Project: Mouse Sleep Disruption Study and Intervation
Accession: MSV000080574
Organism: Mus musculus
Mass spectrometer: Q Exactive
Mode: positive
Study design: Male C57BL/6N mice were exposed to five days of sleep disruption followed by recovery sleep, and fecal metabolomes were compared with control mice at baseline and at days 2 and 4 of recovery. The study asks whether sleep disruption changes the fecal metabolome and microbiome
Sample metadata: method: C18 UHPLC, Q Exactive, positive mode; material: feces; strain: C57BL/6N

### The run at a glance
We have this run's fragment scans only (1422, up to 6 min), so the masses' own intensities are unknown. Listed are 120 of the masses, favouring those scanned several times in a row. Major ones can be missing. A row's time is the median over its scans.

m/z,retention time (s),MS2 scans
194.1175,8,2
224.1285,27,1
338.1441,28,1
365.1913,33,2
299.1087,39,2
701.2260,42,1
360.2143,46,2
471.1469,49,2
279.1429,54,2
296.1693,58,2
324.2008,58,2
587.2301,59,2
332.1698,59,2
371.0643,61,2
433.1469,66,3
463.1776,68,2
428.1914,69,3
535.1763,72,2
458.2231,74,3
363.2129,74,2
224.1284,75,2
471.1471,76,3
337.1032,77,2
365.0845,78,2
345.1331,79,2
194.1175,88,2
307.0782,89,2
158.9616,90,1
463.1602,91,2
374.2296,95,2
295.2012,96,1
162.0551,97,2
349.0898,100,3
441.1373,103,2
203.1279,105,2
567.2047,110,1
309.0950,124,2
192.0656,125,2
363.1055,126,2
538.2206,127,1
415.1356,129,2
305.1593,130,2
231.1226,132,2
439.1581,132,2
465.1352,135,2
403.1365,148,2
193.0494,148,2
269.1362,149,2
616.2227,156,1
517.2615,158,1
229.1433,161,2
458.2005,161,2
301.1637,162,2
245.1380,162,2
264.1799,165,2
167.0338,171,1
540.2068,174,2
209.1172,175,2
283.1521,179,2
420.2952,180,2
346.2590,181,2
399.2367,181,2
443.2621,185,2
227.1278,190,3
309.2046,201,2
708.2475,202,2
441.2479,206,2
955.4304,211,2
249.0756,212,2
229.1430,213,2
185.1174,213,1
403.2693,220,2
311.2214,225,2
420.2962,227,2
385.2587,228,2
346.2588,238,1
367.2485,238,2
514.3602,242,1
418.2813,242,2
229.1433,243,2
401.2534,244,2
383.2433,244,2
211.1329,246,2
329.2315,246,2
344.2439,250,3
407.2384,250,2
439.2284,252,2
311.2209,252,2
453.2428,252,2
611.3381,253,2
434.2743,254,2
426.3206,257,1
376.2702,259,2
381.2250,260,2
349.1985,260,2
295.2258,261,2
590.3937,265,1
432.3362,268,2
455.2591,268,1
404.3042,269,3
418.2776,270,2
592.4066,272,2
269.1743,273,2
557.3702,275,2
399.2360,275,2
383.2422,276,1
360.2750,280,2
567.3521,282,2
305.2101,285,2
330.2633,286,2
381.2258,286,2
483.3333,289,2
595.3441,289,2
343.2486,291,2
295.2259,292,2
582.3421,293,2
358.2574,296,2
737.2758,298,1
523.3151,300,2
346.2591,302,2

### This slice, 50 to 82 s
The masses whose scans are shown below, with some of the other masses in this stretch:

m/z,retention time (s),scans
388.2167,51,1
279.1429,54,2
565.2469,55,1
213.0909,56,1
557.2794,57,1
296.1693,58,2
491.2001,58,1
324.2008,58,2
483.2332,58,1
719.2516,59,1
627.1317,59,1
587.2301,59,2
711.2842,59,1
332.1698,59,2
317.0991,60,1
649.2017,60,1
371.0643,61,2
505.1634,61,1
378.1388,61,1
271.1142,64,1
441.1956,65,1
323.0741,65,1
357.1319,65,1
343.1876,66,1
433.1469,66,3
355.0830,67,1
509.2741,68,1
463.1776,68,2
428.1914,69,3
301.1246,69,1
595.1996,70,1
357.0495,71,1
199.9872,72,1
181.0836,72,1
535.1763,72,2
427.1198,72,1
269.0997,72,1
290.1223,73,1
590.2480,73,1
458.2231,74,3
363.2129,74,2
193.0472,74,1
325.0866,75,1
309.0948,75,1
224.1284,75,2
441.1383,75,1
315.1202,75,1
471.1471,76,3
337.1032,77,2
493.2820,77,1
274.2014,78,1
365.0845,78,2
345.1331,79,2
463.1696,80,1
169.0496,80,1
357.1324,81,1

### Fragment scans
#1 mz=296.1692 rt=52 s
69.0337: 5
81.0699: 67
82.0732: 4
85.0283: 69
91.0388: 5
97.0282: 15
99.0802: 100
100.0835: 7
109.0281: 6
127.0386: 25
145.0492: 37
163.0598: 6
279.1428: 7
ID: Likely formula C12H22O7 ([M+NH4]+, ion C12H26NO7+).
Candidates for C12H22O7 [M+NH4]+, with the chance of each:
  OCC1OC(OC2CCCCC2O)C(O)C(O)C1O (in silico) 0.14
  OCC1OC(OC2CCC(O)CC2)C(O)C(O)C1O 0.10
  none of these 0.76
Peak formulas, by exact mass:
  279.1428 = C12H23O7+
  163.0598 = C6H11O5+
  145.0492 = C6H9O4+
  127.0386 = C6H7O3+
  109.0281 = C6H5O2+
  99.0802 = C6H11O+
  97.0282 = C5H5O2+
  91.0388 = C3H7O3+
  85.0283 = C4H5O2+
  81.0699 = C6H9+
  69.0337 = C4H5O+

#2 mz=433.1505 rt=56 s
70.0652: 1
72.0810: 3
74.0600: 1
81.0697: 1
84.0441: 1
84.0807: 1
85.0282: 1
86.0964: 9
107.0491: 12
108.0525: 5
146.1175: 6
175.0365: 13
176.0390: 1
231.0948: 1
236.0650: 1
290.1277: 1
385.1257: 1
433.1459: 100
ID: By mass alone: 86.0964 C5H12N+, 84.0441 C4H6NO+, 72.0810 C4H10N+, 70.0652 C4H8N+. Possible markers: 86.0964 (leucine or isoleucine immonium).

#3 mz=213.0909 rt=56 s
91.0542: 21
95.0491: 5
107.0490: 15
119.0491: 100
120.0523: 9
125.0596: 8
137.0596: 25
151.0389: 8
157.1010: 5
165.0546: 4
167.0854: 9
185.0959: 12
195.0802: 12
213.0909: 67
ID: Composition C14H13O2+; not identified further.
Peak formulas, by exact mass:
  213.0909 = C14H13O2+ (precursor)
  195.0802 = C14H11O+
  185.0959 = C13H13O+
  167.0854 = C13H11+
  157.1010 = C12H13+
  137.0596 = C8H9O2+
  125.0596 = C7H9O2+
  119.0491 = C8H7O+
  107.0490 = C7H7O+
  95.0491 = C6H7O+
  91.0542 = C7H7+

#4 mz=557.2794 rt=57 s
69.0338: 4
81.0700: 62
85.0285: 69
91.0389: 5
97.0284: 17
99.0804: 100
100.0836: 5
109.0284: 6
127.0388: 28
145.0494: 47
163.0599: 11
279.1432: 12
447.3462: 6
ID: Appears at about the same time as scan 1, and together they fit one molecule, C12H22O7, as [M+NH4]+ there and [2M+H]+ here. The ion is then C24H45O14+.
Peak formulas, by exact mass:
  279.1432 = C12H23O7+
  163.0599 = C6H11O5+
  145.0494 = C6H9O4+
  127.0388 = C6H7O3+
  109.0284 = C6H5O2+
  99.0804 = C6H11O+
  97.0284 = C5H5O2+
  91.0389 = C3H7O3+
  85.0285 = C4H5O2+
  81.0700 = C6H9+
  69.0338 = C4H5O+

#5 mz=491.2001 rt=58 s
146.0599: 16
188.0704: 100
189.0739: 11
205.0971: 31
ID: Candidate ion formulas, none certain: C28H31N2O4S+ 0.09.

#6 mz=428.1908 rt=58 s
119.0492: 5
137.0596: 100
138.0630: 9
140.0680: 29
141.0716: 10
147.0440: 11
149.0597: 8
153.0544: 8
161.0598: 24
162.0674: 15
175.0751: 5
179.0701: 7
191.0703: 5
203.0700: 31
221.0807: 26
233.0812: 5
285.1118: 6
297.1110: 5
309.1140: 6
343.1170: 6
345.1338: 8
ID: Likely formula C20H26O9 ([M+NH4]+, ion C20H30NO9+).
Candidates for C20H26O9 [M+NH4]+, with the chance of each:
  COc1cc(C(O)C(CO)Oc2ccc(C(O)C(O)CO)cc2OC)ccc1O 0.49
  none of these 0.51
Peak formulas, by exact mass:
  345.1338 = C19H21O6+
  343.1170 = C19H19O6+
  309.1140 = C19H17O4+
  297.1110 = C18H17O4+
  285.1118 = C17H17O4+
  233.0812 = C13H13O4+
  221.0807 = C12H13O4+
  203.0700 = C12H11O3+
  191.0703 = C11H11O3+
  179.0701 = C10H11O3+
  175.0751 = C11H11O2+
  162.0674 = C10H10O2+•
  161.0598 = C10H9O2+
  153.0544 = C8H9O3+
  149.0597 = C9H9O2+
  147.0440 = C9H7O2+
  137.0596 = C8H9O2+
  119.0492 = C8H7O+

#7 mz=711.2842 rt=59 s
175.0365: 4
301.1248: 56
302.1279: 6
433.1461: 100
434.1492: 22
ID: C28H48N4O15P+ fits the precursor's mass; [M+H]+ of C28H47N4O15P. Structure not assigned.
Peak formulas, by exact mass:
  301.1248 = C9H21N2O9+
  175.0365 = C3H12O6P+

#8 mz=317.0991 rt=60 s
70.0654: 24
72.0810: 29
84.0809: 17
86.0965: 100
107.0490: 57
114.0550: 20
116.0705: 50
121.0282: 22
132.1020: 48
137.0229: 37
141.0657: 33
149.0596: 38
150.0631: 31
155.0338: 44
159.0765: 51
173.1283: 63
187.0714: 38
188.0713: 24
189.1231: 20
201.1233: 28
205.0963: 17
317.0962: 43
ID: Comes out with scan 1, and together they fit one molecule, C12H22O7, as [M+NH4]+ there and [M+K]+ here. From this scan alone: By mass alone: 141.0657 C6H9N2O2+, 116.0705 C5H10NO2+, 114.0550 C5H8NO2+, 86.0965 C5H12N+, 84.0809 C5H10N+, 72.0810 C4H10N+, 70.0654 C4H8N+. Possible markers: 86.0965 (leucine or isoleucine immonium), 84.0809 (lysine or pipecolate immonium), 70.0654 (proline immonium). Candidate ion formulas, none certain: C12H17N2O8+ 0.13.

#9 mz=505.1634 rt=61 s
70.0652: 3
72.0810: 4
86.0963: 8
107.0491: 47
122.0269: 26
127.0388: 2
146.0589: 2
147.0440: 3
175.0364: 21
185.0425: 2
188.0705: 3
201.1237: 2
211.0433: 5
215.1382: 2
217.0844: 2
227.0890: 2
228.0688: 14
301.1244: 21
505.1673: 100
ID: By mass alone: 86.0963 C5H12N+, 72.0810 C4H10N+, 70.0652 C4H8N+. Possible markers: 86.0963 (leucine or isoleucine immonium).

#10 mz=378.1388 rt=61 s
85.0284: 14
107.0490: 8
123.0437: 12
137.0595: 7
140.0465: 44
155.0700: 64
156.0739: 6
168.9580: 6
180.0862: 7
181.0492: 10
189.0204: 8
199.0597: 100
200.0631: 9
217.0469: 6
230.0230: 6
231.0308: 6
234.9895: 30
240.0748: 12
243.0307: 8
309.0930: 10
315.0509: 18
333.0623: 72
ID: Likely Glucosyringic acid, COc1cc(C(=O)O)cc(OC)c1OC1OC(CO)C(O)C(O)C1O or a close isomer (C15H20O10, [M+NH4]+). Class: Tannins.
Candidates for C15H20O10 [M+NH4]+, with the chance of each:
  Glucosyringic acid, COc1cc(C(=O)O)cc(OC)c1OC1OC(CO)C(O)C(O)C1O 0.37
  Benzoic acid + 1O, 2MeO, O-Hex, COc1cc(C(=O)OC2OC(CO)C(O)C(O)C2O)cc(OC)c1O 0.12
  none of these 0.51
Peak formulas, by exact mass:
  199.0597 = C9H11O5+
  181.0492 = C9H9O4+
  180.0862 = C6H14NO5+
  155.0700 = C8H11O3+
  140.0465 = C7H8O3+•
  137.0595 = C8H9O2+
  123.0437 = C7H7O2+
  107.0490 = C7H7O+
  85.0284 = C4H5O2+

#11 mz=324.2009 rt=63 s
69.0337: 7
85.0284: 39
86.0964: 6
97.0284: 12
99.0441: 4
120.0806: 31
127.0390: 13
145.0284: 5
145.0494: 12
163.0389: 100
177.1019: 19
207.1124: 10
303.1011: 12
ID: By mass alone: 120.0806 C8H10N+, 86.0964 C5H12N+, 85.0284 C4H5O2+, 69.0337 C4H5O+. Possible markers: 120.0806 (phenylalanine immonium).

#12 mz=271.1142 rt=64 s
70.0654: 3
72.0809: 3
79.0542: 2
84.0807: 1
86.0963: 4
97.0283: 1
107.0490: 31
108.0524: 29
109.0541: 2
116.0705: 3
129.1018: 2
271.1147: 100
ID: By mass alone: 79.0542 C6H7+, 70.0654 C4H8N+.

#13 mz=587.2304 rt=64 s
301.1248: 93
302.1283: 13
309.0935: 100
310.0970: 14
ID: Candidate ion formulas, none certain: C25H40NaO14+ 0.12.

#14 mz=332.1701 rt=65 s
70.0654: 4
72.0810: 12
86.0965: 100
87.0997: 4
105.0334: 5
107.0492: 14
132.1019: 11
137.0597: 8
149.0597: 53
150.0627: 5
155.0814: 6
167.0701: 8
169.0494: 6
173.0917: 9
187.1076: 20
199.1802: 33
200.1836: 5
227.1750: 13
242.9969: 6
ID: By mass alone: 173.0917 C7H13N2O3+, 86.0965 C5H12N+, 72.0810 C4H10N+. Possible markers: 86.0965 (leucine or isoleucine immonium).

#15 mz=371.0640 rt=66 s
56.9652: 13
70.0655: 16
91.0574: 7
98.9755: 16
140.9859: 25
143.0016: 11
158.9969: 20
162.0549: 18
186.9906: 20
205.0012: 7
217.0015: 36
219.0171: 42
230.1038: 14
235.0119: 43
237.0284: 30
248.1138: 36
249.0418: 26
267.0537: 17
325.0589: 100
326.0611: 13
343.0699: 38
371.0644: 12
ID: Reads as metal adduct ion.

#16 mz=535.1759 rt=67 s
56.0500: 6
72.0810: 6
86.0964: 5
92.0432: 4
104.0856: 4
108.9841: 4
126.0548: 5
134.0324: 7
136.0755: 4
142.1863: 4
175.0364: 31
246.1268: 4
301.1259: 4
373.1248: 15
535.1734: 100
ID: Neutral losses: C6H10O5 to 373.1248. By mass alone: 86.0964 C5H12N+, 72.0810 C4H10N+, 56.0500 C3H6N+. Possible markers: 86.0964 (leucine or isoleucine immonium).

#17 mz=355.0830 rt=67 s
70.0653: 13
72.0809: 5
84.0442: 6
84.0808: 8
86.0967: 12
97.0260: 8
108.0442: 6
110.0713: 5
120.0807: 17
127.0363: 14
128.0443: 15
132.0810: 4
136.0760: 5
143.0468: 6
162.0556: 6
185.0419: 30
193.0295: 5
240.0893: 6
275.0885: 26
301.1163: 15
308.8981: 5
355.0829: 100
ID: Neutral losses: C6H10O5 to 193.0295. By mass alone: 136.0760 C8H10NO+, 132.0810 C9H10N+, 120.0807 C8H10N+, 86.0967 C5H12N+, 84.0808 C5H10N+, 84.0442 C4H6NO+, 72.0809 C4H10N+, 70.0653 C4H8N+. Possible markers: 136.0760 (tyrosine immonium), 120.0807 (phenylalanine immonium), 86.0967 (leucine or isoleucine immonium).

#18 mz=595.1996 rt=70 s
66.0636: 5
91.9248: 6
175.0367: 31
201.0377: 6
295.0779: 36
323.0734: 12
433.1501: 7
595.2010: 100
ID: Tentative composition C26H36NaO14+.
Peak formulas, by exact mass:
  595.2010 = C26H36NaO14+ (precursor)
  433.1501 = C22H25O9+
  323.0734 = C13H16NaO8+
  295.0779 = C12H16NaO7+
  201.0377 = C6H10NaO6+
  175.0367 = C8H8NaO3+

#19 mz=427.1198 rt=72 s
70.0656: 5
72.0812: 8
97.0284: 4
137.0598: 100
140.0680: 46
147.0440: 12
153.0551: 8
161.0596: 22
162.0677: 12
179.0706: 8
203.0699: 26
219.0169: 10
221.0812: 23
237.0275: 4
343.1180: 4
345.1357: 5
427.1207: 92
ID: By mass alone: 153.0551 C8H9O3+, 72.0812 C4H10N+.

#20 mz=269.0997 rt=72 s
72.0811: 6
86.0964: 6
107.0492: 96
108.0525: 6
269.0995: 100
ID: By mass alone: 86.0964 C5H12N+, 72.0811 C4H10N+.

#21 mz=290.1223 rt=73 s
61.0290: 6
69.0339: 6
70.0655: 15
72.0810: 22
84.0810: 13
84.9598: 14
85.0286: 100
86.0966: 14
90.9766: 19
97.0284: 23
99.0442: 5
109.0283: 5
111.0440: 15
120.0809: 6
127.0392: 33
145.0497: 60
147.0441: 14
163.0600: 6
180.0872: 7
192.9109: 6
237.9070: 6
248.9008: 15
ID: Composition C12H20NO7+; not identified further.
Peak formulas, by exact mass:
  180.0872 = C6H14NO5+
  163.0600 = C6H11O5+
  147.0441 = C9H7O2+
  145.0497 = C6H9O4+
  127.0392 = C6H7O3+
  111.0440 = C6H7O2+
  109.0283 = C6H5O2+
  99.0442 = C5H7O2+
  97.0284 = C5H5O2+
  85.0286 = C4H5O2+
  69.0339 = C4H5O+
  61.0290 = C2H5O2+

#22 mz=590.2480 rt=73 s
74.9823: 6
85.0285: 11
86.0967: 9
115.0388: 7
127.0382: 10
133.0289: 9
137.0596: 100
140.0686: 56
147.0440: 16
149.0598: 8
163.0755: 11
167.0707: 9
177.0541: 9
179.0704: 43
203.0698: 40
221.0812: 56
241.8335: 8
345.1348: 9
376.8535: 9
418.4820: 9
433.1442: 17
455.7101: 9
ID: By mass alone: 115.0388 C5H7O3+, 86.0967 C5H12N+, 85.0285 C4H5O2+.

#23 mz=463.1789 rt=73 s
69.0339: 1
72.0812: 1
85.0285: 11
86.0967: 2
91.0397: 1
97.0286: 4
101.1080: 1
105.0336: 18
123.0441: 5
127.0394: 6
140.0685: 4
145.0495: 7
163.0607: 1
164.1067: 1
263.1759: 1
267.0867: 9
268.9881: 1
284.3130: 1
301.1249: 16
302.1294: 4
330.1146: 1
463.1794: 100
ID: Neutral losses: C6H10O5 to 301.1249. By mass alone: 127.0394 C6H7O3+, 86.0967 C5H12N+, 85.0285 C4H5O2+, 72.0812 C4H10N+, 69.0339 C4H5O+.

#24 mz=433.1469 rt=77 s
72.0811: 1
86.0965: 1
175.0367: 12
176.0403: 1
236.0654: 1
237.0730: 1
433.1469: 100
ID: This mass peaks at the same time as that of scan 6, and together they fit one molecule, C20H26O9, as [M+NH4]+ there and [M+Na]+ here. That would make the ion C20H26NaO9+.
Peak formulas, by exact mass:
  433.1469 = C20H26NaO9+ (precursor)
  237.0730 = C10H14NaO5+
  175.0367 = C8H8NaO3+

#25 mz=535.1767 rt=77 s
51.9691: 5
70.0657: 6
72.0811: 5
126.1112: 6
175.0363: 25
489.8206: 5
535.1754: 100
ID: By mass alone: 72.0811 C4H10N+, 70.0657 C4H8N+. Possible markers: 70.0657 (proline immonium).

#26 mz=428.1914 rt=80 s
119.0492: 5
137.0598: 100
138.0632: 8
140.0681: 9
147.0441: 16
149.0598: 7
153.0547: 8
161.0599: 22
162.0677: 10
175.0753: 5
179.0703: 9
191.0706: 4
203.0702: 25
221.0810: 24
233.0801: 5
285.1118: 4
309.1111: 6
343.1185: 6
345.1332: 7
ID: Likely formula C20H26O9 ([M+NH4]+, ion C20H30NO9+).
Candidates for C20H26O9 [M+NH4]+, with the chance of each:
  COc1cc(C(O)C(CO)Oc2ccc(C(O)C(O)CO)cc2OC)ccc1O 0.49
  none of these 0.51
Peak formulas, by exact mass:
  345.1332 = C19H21O6+
  343.1185 = C19H19O6+
  309.1111 = C19H17O4+
  285.1118 = C17H17O4+
  233.0801 = C13H13O4+
  221.0810 = C12H13O4+
  203.0702 = C12H11O3+
  191.0706 = C11H11O3+
  179.0703 = C10H11O3+
  175.0753 = C11H11O2+
  162.0677 = C10H10O2+•
  161.0599 = C10H9O2+
  153.0547 = C8H9O3+
  149.0598 = C9H9O2+
  147.0441 = C9H7O2+
  137.0598 = C8H9O2+
  119.0492 = C8H7O+

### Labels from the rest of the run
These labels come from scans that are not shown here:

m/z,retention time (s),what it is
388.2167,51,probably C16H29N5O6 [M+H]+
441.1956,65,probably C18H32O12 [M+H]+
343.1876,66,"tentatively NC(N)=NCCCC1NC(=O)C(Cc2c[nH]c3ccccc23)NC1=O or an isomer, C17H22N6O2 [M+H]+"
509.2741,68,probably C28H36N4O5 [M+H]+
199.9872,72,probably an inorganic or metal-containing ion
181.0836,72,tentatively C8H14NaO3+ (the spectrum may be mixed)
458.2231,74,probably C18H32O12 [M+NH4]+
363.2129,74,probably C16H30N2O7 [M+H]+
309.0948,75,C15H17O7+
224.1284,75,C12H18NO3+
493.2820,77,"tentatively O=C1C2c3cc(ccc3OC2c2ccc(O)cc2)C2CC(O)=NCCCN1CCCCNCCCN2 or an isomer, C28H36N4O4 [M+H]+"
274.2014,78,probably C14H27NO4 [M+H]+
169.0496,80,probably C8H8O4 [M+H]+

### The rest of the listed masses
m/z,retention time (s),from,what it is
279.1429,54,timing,probably [M+H]+ of the molecule that gives 296.1693 (C12H22O7)
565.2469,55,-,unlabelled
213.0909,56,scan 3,C14H13O2+
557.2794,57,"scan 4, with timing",probably [2M+H]+ of the molecule that gives 296.1693 (C12H22O7)
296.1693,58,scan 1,probably C12H22O7 [M+NH4]+
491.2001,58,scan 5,unlabelled
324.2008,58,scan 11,unlabelled
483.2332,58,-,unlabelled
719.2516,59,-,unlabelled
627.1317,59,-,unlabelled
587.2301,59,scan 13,unlabelled
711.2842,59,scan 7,probably C28H47N4O15P [M+H]+
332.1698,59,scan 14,unlabelled
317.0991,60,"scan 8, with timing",probably [M+K]+ of the molecule that gives 296.1693 (C12H22O7)
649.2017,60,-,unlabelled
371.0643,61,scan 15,probably a metal adduct ion
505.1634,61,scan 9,unlabelled
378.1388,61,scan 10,"likely Glucosyringic acid or an isomer, C15H20O10 [M+NH4]+"
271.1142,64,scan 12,unlabelled
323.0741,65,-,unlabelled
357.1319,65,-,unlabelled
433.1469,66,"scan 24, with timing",probably [M+Na]+ of the molecule that gives 428.1914 (C20H26O9)
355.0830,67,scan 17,unlabelled
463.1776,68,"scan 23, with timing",probably [M+Na]+ of the molecule that gives 441.1956 (C18H32O12)
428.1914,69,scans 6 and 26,probably C20H26O9 [M+NH4]+
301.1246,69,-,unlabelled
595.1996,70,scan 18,tentatively C26H36NaO14+
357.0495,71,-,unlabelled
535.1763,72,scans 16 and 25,unlabelled
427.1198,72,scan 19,unlabelled
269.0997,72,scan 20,unlabelled
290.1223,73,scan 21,C12H20NO7+
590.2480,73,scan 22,unlabelled
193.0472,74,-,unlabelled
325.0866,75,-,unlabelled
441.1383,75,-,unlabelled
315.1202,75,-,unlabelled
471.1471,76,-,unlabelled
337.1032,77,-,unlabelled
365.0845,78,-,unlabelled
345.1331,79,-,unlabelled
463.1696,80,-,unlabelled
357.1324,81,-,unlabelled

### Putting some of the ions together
- At 58 s, 4 masses probably come from one molecule, C12H22O7: 296.1693 [M+NH4]+, 279.1429 [M+H]+, 317.0991 [M+K]+ and 557.2794 [2M+H]+.
- At 65 s, 2 masses probably come from one molecule, C18H32O12: 441.1956 [M+H]+ and 463.1776 [M+Na]+.
- At 69 s, 2 masses probably come from one molecule, C20H26O9: 428.1914 [M+NH4]+ and 433.1469 [M+Na]+.